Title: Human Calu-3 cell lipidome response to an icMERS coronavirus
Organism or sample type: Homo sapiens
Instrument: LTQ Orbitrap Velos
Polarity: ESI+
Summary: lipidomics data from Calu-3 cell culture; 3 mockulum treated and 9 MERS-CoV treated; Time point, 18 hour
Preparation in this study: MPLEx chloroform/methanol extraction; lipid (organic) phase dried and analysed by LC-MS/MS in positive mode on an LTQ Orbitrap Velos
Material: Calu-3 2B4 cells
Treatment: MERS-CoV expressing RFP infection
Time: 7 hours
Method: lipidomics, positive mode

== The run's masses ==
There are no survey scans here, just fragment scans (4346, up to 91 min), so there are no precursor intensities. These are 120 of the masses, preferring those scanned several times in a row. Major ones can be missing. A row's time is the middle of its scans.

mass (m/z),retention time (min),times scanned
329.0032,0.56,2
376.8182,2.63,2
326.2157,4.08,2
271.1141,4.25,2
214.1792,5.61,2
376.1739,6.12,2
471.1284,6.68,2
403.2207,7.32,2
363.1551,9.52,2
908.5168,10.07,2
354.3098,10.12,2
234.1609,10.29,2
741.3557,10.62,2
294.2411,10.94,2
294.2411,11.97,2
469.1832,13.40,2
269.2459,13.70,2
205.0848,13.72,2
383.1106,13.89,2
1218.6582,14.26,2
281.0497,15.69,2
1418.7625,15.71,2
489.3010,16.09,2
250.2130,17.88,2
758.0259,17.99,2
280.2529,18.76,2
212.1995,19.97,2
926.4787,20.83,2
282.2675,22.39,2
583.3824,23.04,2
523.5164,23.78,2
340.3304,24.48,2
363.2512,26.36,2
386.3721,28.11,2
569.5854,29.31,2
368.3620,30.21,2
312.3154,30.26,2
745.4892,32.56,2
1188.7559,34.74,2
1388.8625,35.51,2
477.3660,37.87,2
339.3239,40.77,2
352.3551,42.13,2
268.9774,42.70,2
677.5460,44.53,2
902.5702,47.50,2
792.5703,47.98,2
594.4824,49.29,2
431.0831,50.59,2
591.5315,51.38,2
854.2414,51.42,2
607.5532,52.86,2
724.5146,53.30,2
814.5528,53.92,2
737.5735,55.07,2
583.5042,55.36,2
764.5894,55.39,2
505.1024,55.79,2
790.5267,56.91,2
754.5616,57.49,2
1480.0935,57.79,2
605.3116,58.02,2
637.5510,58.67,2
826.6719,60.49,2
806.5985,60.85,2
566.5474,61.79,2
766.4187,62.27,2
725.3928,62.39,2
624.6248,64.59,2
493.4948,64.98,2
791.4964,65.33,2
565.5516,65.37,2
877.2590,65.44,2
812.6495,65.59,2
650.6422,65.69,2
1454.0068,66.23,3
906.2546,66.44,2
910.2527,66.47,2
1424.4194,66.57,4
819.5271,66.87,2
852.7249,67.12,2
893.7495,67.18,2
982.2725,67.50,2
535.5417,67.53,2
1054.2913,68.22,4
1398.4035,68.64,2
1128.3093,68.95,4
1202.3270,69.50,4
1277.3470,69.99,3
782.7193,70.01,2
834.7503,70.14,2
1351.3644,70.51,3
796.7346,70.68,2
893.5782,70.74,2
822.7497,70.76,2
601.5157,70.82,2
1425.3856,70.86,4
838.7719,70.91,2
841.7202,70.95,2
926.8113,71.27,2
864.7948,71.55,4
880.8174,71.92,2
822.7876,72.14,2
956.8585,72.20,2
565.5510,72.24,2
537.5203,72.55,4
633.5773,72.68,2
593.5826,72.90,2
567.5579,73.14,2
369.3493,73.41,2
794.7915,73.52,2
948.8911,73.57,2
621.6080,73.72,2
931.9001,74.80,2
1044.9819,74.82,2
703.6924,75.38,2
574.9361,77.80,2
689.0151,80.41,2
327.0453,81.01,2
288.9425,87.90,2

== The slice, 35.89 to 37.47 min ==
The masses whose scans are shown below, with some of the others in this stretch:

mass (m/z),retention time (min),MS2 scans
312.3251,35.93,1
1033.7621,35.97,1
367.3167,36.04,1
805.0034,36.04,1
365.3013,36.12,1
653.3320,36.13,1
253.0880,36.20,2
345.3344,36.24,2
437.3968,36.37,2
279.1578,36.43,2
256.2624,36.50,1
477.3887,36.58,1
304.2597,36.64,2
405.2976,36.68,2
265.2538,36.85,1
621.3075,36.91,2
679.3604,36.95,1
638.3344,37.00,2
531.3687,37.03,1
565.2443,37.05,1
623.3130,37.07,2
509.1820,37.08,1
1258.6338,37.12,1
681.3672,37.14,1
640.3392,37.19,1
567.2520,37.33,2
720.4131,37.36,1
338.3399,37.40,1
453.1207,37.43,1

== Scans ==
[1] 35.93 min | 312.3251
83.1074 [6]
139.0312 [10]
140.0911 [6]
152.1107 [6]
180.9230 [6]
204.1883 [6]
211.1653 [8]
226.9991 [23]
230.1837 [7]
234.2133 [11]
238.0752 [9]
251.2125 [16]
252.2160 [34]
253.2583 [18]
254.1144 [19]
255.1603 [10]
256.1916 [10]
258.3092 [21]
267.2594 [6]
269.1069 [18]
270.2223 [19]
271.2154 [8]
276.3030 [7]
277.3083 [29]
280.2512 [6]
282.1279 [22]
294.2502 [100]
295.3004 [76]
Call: Best ion formula, uncertain: C20H42NO+. A better scan would help confirm this. Some main peaks are unassigned, so the spectrum may be mixed.

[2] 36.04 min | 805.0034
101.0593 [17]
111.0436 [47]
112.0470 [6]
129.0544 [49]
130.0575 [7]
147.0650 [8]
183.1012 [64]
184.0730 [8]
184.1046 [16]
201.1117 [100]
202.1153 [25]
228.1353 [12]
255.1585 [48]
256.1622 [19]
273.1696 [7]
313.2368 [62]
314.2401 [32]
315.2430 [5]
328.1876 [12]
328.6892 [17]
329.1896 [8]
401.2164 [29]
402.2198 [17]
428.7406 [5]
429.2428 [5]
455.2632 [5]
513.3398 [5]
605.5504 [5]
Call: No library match. Formula: undetermined. Fragments with one fitting formula: 147.0650 C6H11O4+, 129.0544 C6H9O3+, 111.0436 C6H7O2+, 101.0593 C5H9O2+.

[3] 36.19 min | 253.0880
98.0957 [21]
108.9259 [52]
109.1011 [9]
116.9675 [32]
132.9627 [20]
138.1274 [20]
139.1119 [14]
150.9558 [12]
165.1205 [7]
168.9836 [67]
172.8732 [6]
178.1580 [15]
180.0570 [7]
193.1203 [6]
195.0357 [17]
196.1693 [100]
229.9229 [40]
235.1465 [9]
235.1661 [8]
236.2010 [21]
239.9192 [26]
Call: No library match. Formula: undetermined. Fragments with one fitting formula: 139.1119 C9H15O+, 109.1011 C8H13+.

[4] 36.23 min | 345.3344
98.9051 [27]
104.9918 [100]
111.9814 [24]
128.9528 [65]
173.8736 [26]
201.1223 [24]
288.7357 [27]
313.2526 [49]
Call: Best ion formula, uncertain: C21H45O3+.

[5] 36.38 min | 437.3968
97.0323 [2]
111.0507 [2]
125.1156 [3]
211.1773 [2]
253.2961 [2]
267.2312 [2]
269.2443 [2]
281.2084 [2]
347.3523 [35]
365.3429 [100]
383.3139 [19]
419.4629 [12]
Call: Best ion formula, uncertain: C28H53O3+. A better scan would help confirm this.

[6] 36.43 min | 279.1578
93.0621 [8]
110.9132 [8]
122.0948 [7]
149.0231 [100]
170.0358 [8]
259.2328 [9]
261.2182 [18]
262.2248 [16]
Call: C16H23O4+; most likely C16H22O4 as [M+H]+. No structure assigned. Class: Benzene and substituted derivatives.
Annotated peaks:
149.0231 = C8H5O3+
Chance of each structure for C16H22O4 [M+H]+:
Octyl hydrogen phthalate, CCCCCCCCOC(=O)c1ccccc1C(=O)O (0.18)
Diisobutyl phthalate, CC(C)COC(=O)c1ccccc1C(=O)OCC(C)C (0.06)
Dibutyl phthalate, CCCCOC(=O)c1ccccc1C(=O)OCCCC (0.06)
other (0.70)

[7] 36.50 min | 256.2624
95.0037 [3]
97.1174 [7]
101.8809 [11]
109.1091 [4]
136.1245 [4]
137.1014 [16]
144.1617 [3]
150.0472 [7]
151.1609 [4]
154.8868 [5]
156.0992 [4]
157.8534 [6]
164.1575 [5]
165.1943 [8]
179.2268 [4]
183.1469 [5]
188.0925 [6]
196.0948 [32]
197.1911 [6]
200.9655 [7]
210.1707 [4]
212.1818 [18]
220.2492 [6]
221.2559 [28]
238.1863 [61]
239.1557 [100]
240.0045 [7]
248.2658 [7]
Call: Best ion formula, uncertain: C16H34NO+. A better scan would help confirm this. Some main peaks are unassigned, so the spectrum may be mixed.

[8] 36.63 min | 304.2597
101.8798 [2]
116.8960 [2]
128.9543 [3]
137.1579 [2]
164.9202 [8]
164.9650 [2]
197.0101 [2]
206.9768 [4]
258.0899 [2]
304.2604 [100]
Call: Composition C18H35NNaO+; not identified further. Another ion of the same compound would help confirm this.

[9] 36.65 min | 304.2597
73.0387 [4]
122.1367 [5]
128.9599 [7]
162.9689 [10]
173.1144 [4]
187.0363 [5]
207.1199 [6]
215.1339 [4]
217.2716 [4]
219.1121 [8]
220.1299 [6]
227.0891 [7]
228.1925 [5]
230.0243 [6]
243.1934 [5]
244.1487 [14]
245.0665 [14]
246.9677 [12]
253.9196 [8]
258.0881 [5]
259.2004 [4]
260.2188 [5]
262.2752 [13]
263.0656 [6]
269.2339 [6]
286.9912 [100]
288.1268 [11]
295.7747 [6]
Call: Best ion formula, uncertain: C18H35NNaO+. Another ion of the same compound would help confirm this. Some main peaks are unassigned, so the spectrum may be mixed.

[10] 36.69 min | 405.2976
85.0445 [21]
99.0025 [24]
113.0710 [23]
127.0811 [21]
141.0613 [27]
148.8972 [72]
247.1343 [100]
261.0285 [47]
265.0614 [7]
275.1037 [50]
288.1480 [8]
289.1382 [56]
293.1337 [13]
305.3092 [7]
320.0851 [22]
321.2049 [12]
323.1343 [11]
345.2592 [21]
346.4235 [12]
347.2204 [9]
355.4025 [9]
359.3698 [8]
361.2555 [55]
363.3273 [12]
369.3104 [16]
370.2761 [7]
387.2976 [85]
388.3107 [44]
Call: Best ion formula, uncertain: C25H41O4+. A better scan would help confirm this. Some main peaks are unassigned, so the spectrum may be mixed.

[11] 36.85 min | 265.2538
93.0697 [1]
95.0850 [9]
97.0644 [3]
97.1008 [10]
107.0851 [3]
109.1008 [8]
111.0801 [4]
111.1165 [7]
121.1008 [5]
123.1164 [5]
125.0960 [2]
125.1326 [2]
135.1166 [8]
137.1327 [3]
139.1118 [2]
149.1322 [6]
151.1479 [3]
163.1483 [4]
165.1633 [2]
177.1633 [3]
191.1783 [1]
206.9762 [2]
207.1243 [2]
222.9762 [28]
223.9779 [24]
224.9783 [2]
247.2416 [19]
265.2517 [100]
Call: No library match. Formula: undetermined. Fragments with one fitting formula: 165.1633 C12H21+, 163.1483 C12H19+, 151.1479 C11H19+, 149.1322 C11H17+, 139.1118 C9H15O+, 137.1327 C10H17+, 135.1166 C10H15+, 125.1326 C9H17+, 125.0960 C8H13O+, 123.1164 C9H15+, 121.1008 C9H13+, 111.1165 C8H15+, 111.0801 C7H11O+, 109.1008 C8H13+, 107.0851 C8H11+, 97.1008 C7H13+, 97.0644 C6H9O+, 95.0850 C7H11+, 93.0697 C7H9+.

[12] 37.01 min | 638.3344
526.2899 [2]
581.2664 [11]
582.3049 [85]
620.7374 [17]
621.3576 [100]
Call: Best ion formula, uncertain: C33H54NO7P2+. Another ion of the same compound would help confirm this. Some main peaks are unassigned, so the spectrum may be mixed.

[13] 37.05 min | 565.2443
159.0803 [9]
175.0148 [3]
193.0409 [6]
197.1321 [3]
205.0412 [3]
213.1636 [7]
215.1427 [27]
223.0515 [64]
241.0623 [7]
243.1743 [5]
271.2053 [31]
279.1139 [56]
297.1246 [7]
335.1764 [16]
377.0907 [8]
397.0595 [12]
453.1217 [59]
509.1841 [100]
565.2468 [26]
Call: Best ion formula, uncertain: C29H43O7P2+.
Annotated peaks:
159.0803 = C11H11O+
213.1636 = C16H21+
215.1427 = C15H19O+
223.0515 = C11H12O3P+
241.0623 = C11H14O4P+
243.1743 = C17H23O+
271.2053 = C19H27O+
279.1139 = C15H20O3P+
297.1246 = C15H22O4P+
335.1764 = C19H28O3P+
377.0907 = C15H23O7P2+
397.0595 = C17H19O7P2+
453.1217 = C21H27O7P2+
509.1841 = C25H35O7P2+
565.2468 = precursor

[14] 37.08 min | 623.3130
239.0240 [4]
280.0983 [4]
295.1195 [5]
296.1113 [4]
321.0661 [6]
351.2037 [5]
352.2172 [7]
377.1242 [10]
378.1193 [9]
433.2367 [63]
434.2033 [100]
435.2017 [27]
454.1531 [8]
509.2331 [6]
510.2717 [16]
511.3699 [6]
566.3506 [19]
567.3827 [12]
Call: Best ion formula, uncertain: C33H51O7P2+. The selected precursor is its M+2 isotope peak.

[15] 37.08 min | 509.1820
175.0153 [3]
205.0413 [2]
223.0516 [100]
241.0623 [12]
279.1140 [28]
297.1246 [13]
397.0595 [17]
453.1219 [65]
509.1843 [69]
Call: Likely metal adduct ion.

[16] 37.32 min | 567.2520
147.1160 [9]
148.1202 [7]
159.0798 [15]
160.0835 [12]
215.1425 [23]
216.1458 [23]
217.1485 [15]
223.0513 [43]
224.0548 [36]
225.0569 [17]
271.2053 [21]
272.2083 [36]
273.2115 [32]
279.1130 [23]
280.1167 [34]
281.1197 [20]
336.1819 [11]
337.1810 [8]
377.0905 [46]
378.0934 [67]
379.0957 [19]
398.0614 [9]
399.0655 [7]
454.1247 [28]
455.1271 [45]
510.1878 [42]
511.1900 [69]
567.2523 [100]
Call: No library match. Formula: undetermined. Losses from the precursor: C4H8 to 511.1900. Fragments with one fitting formula: 147.1160 C11H15+.

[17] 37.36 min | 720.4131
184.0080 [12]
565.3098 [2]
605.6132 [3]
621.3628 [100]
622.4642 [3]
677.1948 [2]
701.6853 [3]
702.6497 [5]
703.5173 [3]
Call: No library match. Tentative formulas, best first: C35H62NO14+ 0.35.

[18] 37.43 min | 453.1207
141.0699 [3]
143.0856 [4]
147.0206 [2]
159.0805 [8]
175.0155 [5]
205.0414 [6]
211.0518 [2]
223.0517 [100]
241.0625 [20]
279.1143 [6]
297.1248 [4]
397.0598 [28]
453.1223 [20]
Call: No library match. Tentative formulas, best first: C23H27Cl2O5+ 0.12. Losses from the precursor: C4H8 to 397.0598.

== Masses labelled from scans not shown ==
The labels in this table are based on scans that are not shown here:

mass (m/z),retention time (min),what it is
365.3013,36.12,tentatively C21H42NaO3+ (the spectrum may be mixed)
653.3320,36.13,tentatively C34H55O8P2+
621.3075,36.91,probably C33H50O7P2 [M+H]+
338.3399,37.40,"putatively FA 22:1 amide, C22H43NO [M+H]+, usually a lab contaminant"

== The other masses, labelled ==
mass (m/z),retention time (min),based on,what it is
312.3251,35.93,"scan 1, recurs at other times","tentatively C20H42NO+ (the spectrum may be mixed) (perhaps background, or a peak's tail)"
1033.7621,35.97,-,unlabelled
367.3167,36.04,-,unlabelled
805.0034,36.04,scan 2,unlabelled
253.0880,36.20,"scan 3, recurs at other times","unlabelled (perhaps background, or a peak's tail)"
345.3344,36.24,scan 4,tentatively C21H45O3+
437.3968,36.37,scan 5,tentatively C28H53O3+
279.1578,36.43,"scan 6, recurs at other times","probably C16H22O4 [M+H]+ (perhaps background, or a peak's tail)"
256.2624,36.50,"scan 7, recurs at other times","tentatively C16H34NO+ (the spectrum may be mixed) (perhaps background, or a peak's tail)"
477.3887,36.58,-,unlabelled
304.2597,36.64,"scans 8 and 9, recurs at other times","probably C18H35NNaO+ (perhaps background, or a peak's tail)"
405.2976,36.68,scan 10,tentatively C25H41O4+ (the spectrum may be mixed)
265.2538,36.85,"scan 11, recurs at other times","unlabelled (perhaps background, or a peak's tail)"
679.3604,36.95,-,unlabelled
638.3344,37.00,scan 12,tentatively C33H54NO7P2+ (the spectrum may be mixed)
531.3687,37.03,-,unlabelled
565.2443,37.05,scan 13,tentatively C29H43O7P2+
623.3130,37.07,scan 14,perhaps an isotope peak of C33H51O7P2+
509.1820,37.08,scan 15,probably a metal adduct ion
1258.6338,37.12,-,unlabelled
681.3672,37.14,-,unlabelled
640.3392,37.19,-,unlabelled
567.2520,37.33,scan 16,unlabelled
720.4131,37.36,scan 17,unlabelled
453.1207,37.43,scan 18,unlabelled